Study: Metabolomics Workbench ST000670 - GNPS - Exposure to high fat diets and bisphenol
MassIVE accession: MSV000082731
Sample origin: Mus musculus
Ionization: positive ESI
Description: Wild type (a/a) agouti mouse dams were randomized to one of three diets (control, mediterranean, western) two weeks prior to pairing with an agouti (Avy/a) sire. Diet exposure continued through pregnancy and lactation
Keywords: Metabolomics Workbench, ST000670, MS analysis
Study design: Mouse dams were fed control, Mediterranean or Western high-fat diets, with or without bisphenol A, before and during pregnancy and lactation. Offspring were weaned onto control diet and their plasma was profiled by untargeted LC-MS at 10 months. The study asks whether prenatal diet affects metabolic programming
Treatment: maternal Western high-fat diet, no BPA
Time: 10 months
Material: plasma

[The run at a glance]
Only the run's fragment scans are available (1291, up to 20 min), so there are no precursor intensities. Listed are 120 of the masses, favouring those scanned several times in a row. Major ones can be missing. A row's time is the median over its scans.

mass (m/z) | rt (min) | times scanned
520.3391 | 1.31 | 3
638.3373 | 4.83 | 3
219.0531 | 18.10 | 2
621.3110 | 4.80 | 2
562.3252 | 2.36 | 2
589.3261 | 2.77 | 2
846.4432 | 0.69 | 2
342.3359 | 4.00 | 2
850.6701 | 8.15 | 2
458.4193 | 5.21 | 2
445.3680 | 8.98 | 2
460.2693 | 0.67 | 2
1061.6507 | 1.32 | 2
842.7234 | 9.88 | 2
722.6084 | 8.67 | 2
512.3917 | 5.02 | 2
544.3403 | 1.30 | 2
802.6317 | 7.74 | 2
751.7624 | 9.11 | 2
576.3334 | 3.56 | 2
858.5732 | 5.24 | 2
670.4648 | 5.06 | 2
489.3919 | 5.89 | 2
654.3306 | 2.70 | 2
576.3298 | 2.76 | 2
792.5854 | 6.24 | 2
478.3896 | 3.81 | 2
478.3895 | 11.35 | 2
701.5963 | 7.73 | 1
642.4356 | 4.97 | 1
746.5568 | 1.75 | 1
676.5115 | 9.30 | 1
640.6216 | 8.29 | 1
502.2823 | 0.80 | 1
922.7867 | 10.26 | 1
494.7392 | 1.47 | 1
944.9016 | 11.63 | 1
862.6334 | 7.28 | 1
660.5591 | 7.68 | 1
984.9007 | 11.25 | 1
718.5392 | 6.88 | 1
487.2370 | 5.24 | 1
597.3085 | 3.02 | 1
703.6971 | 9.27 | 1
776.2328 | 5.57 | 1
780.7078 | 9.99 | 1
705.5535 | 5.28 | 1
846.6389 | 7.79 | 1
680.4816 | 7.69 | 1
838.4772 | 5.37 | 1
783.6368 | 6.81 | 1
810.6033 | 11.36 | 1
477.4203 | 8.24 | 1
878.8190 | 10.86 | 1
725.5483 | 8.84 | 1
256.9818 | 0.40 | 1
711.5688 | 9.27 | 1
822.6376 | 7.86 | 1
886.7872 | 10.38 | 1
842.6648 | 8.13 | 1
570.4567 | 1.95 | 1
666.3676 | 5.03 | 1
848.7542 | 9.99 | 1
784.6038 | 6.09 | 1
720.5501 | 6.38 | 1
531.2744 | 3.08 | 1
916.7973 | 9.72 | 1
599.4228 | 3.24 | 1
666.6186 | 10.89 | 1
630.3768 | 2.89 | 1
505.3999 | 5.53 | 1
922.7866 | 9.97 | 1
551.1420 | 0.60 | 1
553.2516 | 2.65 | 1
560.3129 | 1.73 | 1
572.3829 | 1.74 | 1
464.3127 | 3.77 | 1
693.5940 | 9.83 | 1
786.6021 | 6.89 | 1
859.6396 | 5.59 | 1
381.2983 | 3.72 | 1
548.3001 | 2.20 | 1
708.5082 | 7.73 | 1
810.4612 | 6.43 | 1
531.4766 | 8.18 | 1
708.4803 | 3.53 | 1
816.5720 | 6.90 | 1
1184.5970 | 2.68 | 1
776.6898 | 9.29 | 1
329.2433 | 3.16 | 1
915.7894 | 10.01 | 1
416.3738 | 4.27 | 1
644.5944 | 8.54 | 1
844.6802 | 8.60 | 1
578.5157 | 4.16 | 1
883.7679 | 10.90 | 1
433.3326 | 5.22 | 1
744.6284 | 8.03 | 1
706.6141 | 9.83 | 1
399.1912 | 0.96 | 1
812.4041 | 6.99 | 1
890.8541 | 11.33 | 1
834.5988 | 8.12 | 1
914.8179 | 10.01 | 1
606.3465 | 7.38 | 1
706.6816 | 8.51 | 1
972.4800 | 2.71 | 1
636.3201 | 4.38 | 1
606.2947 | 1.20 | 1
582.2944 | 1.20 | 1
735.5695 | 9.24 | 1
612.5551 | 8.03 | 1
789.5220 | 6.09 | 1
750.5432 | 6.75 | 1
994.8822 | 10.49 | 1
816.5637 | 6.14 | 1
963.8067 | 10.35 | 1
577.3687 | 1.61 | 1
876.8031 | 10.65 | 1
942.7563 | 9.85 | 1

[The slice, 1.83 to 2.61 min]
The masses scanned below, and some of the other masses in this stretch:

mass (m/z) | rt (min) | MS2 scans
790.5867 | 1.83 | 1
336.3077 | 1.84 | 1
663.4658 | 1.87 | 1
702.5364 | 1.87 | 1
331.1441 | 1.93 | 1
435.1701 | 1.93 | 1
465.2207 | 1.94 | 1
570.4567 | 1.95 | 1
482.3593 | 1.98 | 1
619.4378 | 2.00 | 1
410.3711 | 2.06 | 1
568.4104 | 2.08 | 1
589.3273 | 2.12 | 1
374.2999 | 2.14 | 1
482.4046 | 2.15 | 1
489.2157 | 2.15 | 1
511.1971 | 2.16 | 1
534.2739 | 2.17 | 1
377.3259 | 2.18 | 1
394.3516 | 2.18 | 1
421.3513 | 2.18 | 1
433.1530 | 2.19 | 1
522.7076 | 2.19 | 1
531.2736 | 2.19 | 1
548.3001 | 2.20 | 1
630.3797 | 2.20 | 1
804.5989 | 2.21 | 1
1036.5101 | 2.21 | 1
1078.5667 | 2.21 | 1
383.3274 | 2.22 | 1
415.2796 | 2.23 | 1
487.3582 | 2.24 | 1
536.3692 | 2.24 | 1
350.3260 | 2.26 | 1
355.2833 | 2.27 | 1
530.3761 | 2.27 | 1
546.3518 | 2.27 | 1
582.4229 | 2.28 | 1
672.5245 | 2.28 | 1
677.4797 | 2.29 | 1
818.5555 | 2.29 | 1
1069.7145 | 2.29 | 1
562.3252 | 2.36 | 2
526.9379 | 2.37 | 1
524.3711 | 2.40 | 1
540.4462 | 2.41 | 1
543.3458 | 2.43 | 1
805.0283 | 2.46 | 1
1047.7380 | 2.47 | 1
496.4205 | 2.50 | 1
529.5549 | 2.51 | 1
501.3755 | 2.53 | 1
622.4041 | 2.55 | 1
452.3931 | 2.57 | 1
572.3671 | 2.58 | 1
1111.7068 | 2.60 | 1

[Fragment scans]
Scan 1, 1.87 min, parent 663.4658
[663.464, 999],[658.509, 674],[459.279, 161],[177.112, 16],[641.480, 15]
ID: Tentative composition C33H68NaO11+. Another ion of the same compound would help confirm this.

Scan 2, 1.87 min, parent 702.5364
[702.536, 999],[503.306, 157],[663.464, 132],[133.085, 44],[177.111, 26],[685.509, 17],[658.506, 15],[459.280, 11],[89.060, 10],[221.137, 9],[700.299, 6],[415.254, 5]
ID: Precursor loses NH3 to 685.509. Low-mass fragments fit 89.060 C4H9O2+.

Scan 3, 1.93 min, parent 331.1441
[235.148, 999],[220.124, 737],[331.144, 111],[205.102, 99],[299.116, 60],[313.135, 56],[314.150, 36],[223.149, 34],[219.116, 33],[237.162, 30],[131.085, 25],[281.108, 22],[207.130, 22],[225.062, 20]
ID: Ranked ion formulas (unconfirmed): C21H19N2O2+ 0.80. The first would be C21H18N2O2 as [M+H]+. Under C21H19N2O2+: peaks explained: 313.135 C21H17N2O+, 235.148 C18H19+, 205.102 C16H13+.

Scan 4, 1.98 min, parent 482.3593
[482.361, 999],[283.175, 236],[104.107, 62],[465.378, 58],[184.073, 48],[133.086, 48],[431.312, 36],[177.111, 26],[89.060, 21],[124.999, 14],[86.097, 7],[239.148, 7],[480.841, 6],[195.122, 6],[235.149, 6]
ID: Tentative composition C24H53NO6P+.

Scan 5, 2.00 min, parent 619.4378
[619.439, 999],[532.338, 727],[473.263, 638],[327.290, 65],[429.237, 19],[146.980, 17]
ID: Tentative composition C31H64NaO10+. Another ion of the same compound would help confirm this. Some main peaks are unassigned, so the spectrum may be mixed.

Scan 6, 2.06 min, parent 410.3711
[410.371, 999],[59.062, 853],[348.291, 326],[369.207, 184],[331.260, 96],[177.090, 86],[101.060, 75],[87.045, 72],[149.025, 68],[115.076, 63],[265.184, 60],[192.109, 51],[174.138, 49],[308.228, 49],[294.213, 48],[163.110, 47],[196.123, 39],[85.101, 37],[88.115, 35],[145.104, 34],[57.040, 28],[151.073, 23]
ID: Low-mass fragments fit 115.076 C6H11O2+, 87.045 C4H7O2+.

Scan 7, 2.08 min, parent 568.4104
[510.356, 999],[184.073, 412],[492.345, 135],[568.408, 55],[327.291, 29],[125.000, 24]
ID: Ranked ion formulas (unconfirmed): C34H54N3O4+ 0.10.

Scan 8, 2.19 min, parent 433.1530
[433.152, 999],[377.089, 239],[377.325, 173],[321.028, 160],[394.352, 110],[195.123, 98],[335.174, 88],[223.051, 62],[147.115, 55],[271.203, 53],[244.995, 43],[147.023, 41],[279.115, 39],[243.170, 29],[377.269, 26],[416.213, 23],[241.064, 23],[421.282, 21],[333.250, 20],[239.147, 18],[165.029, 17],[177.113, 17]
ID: Precursor loses C4H8 to 377.089, H3PO4 to 335.174.

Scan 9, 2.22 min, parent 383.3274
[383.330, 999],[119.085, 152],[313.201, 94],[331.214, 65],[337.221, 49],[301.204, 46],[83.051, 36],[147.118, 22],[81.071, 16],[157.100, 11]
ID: Low-mass fragments fit 147.118 C11H15+, 119.085 C9H11+.

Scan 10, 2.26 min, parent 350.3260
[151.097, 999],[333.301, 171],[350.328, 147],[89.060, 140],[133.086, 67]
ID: Tentatively 2-[2-(2-tridecoxyethoxy)ethoxy]ethanol, CCCCCCCCCCCCCOCCOCCOCCO or a related isomer (C19H40O4, [M+NH4]+). Class: Organooxygen compounds.
Assigned peaks:
350.328: precursor
333.301: C19H41O4+
151.097: C6H15O4+

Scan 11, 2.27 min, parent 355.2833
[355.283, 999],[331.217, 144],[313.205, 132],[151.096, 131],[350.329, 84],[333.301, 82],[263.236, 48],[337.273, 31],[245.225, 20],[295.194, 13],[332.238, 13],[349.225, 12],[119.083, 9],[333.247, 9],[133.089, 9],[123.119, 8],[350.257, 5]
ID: Tentative composition C19H40NaO4+.

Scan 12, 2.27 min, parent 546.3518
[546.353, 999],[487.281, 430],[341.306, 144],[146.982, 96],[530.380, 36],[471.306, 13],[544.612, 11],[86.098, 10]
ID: Likely the lipid LPC 18:0 (C26H54NO7P, [M+Na]+).
Assigned peaks:
546.353: precursor
487.281: C23H45NaO7P+
341.306: C21H41O3+
146.982: C2H5NaO4P+

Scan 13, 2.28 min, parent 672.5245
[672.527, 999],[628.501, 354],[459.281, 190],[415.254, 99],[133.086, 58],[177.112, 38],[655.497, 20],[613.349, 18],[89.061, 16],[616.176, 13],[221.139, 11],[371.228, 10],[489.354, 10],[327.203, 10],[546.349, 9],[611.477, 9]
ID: Tentative composition C34H74NO11+.
Candidates for C34H70O11 [M+NH4]+, with the chance of each:
CCCCCCCCCCCCCCOCCOCCOCCOCCOCCOCCOCCOCCOCCOCCO 0.49
none of these 0.51
Assigned peaks:
672.527: precursor
655.497: C34H71O11+
459.281: C20H43O11+
415.254: C18H39O10+
177.112: C8H17O4+
133.086: C6H13O3+
89.061: C4H9O2+

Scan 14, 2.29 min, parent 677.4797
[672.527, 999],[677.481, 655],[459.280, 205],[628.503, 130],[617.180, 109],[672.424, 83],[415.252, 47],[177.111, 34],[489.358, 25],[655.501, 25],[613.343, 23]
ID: Tentative composition C34H70NaO11+. Another ion of the same compound would help confirm this. Some main peaks are unassigned, so the spectrum may be mixed.

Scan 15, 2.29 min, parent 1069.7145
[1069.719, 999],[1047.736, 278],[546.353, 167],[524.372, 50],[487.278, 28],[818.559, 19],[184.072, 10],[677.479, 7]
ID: Elutes with scan 12, and together they fit one molecule, C26H54NO7P, as [M+Na]+ there and [2M+Na]+ here. The ion is then C52H108N2NaO14P2+.

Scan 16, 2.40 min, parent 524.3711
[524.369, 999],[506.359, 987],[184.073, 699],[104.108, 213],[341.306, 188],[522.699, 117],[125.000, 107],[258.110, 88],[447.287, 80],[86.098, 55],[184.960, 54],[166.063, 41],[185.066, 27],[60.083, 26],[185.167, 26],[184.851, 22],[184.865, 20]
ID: lysophosphatidylcholine; LPC 18:0; C26H54NO7P; [M+H]+.
Assigned peaks:
524.369: precursor
506.359: C26H53NO6P+
447.287: C23H44O6P+
341.306: C21H41O3+
258.110: C8H21NO6P+
184.073: C5H15NO4P+
166.063: C5H13NO3P+
125.000: C2H6O4P+
104.108: C5H14NO+

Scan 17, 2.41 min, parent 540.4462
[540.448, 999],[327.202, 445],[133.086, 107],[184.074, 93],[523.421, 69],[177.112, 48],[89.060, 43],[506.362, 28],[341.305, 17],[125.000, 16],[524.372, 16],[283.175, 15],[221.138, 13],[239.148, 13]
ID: C28H62NO8+; most likely C28H58O8 as [M+NH4]+. No structure assigned.
Candidates for C28H58O8 [M+NH4]+, with the chance of each:
CCCCCCCCCCCCCCOCCOCCOCCOCCOCCOCCOCCO 0.41
CCCCCCCCCCCCC(C)OCCOCCOCCOCCOCCOCCOCCO (in silico) 0.06
none of these 0.53
Assigned peaks:
540.448: precursor
523.421: C28H59O8+
327.202: C14H31O8+

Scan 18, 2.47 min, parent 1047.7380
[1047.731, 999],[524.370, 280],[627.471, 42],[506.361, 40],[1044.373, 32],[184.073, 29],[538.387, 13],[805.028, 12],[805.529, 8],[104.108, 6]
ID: Comes out with scan 16, and together they fit one molecule, C26H54NO7P, as [M+H]+ there and [2M+H]+ here. The ion is then C52H109N2O14P2+.

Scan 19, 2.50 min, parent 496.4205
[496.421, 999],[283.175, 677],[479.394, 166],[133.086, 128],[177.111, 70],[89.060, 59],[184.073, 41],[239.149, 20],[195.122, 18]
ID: C26H58NO7+; most likely C26H54O7 as [M+NH4]+. No structure assigned. Class: Organooxygen compounds.
Assigned peaks:
496.421: precursor
479.394: C26H55O7+
283.175: C12H27O7+

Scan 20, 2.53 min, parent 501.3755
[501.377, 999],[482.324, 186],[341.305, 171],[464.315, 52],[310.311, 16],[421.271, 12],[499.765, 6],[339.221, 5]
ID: Comes out with scan 19, and together they fit one molecule, C26H54O7, as [M+NH4]+ there and [M+Na]+ here. So this ion is probably C26H54NaO7+.

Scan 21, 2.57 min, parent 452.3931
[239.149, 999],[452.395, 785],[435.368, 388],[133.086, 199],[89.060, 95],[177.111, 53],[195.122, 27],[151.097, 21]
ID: C24H54NO6+; most likely C24H50O6 as [M+NH4]+. No structure assigned. Class: Organooxygen compounds.
Candidates for C24H50O6 [M+NH4]+, with the chance of each:
CCCCCCCCCCCCCCOCCOCCOCCOCCOCCO 0.43
CCCCCCCCCCCCC(C)OCCOCCOCCOCCOCCO (in silico) 0.05
none of these 0.52
Assigned peaks:
452.395: precursor
435.368: C24H51O6+
239.149: C10H23O6+

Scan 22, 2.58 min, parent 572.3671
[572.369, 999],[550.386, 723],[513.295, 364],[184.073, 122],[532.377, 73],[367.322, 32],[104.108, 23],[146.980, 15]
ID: Ion formula C28H56NNaO7P+; adduct and structure open.

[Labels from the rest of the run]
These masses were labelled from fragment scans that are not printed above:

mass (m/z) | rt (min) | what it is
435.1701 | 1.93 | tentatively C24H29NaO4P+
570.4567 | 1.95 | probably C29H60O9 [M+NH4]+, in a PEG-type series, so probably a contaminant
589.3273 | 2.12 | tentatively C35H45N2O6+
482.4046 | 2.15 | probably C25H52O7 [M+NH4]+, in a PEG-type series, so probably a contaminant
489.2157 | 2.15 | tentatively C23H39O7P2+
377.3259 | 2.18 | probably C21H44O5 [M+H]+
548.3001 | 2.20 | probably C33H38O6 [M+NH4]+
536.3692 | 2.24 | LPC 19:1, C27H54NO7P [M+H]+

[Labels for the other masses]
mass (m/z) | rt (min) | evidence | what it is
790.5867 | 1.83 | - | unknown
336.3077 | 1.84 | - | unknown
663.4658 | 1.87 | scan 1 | tentatively C33H68NaO11+
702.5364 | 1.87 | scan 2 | unknown
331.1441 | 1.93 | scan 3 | unknown
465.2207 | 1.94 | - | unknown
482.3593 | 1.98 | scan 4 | tentatively C24H53NO6P+
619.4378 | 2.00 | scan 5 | tentatively C31H64NaO10+ (the spectrum may be mixed)
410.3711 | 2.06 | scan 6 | unknown
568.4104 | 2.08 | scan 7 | unknown
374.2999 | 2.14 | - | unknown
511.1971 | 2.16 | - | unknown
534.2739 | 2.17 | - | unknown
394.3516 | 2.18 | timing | probably [M+NH4]+ of the molecule that gives 377.3259 (C21H44O5)
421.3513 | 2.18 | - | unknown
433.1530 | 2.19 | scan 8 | unknown
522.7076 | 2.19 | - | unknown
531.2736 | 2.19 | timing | probably [M+H]+ of the molecule that gives 548.3001 (C33H38O6)
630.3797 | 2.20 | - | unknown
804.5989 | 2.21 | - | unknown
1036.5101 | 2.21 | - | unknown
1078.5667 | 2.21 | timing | probably [2M+NH4]+ of the molecule that gives 548.3001 (C33H38O6)
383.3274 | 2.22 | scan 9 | unknown
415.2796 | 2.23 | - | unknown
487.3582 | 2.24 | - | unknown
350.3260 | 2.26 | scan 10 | tentatively 2-[2-(2-tridecoxyethoxy)ethoxy]ethanol or an isomer, C19H40O4 [M+NH4]+, usually a lab contaminant
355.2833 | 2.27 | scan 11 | tentatively C19H40NaO4+
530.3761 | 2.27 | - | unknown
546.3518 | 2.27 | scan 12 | likely LPC 18:0, C26H54NO7P [M+Na]+
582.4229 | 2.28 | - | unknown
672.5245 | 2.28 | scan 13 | tentatively C34H74NO11+
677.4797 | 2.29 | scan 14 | tentatively C34H70NaO11+ (the spectrum may be mixed)
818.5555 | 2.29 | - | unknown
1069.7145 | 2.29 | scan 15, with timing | probably [2M+Na]+ of the molecule that gives 546.3518 (likely LPC 18:0)
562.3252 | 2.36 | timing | probably [M+K]+ of the molecule that gives 524.3711 (LPC 18:0)
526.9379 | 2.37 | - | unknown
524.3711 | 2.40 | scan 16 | LPC 18:0, C26H54NO7P [M+H]+
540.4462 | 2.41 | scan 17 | probably C28H58O8 [M+NH4]+, in a PEG-type series, so probably a contaminant
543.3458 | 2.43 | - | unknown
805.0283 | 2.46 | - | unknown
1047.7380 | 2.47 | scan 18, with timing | probably [2M+H]+ of the molecule that gives 524.3711 (LPC 18:0)
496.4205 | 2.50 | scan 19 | probably C26H54O7 [M+NH4]+, in a PEG-type series, so probably a contaminant
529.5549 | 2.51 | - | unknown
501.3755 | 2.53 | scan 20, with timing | probably [M+Na]+ of the molecule that gives 496.4205 (C26H54O7), in a PEG-type series, so probably a contaminant
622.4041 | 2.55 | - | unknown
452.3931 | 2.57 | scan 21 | probably C24H50O6 [M+NH4]+, in a PEG-type series, so probably a contaminant
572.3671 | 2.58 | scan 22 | probably C28H56NNaO7P+
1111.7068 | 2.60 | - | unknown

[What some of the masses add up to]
- At 2.18 min, 2 masses probably come from one molecule, C21H44O5: 377.3259 [M+H]+ and 394.3516 [M+NH4]+.
- At 2.20 min, 3 masses probably come from one molecule, C33H38O6: 548.3001 [M+NH4]+, 531.2736 [M+H]+ and 1078.5667 [2M+NH4]+.
- At 2.27 min, 2 masses probably come from one molecule, likely LPC 18:0 (C26H54NO7P): 546.3518 [M+Na]+ and 1069.7145 [2M+Na]+.
- At 2.40 min, 3 masses probably come from one molecule, LPC 18:0 (C26H54NO7P): 524.3711 [M+H]+, 562.3252 [M+K]+ and 1047.7380 [2M+H]+.
- At 2.50 min, 2 masses probably come from one molecule, C26H54O7, in a PEG-type series, so probably a contaminant: 496.4205 [M+NH4]+ and 501.3755 [M+Na]+.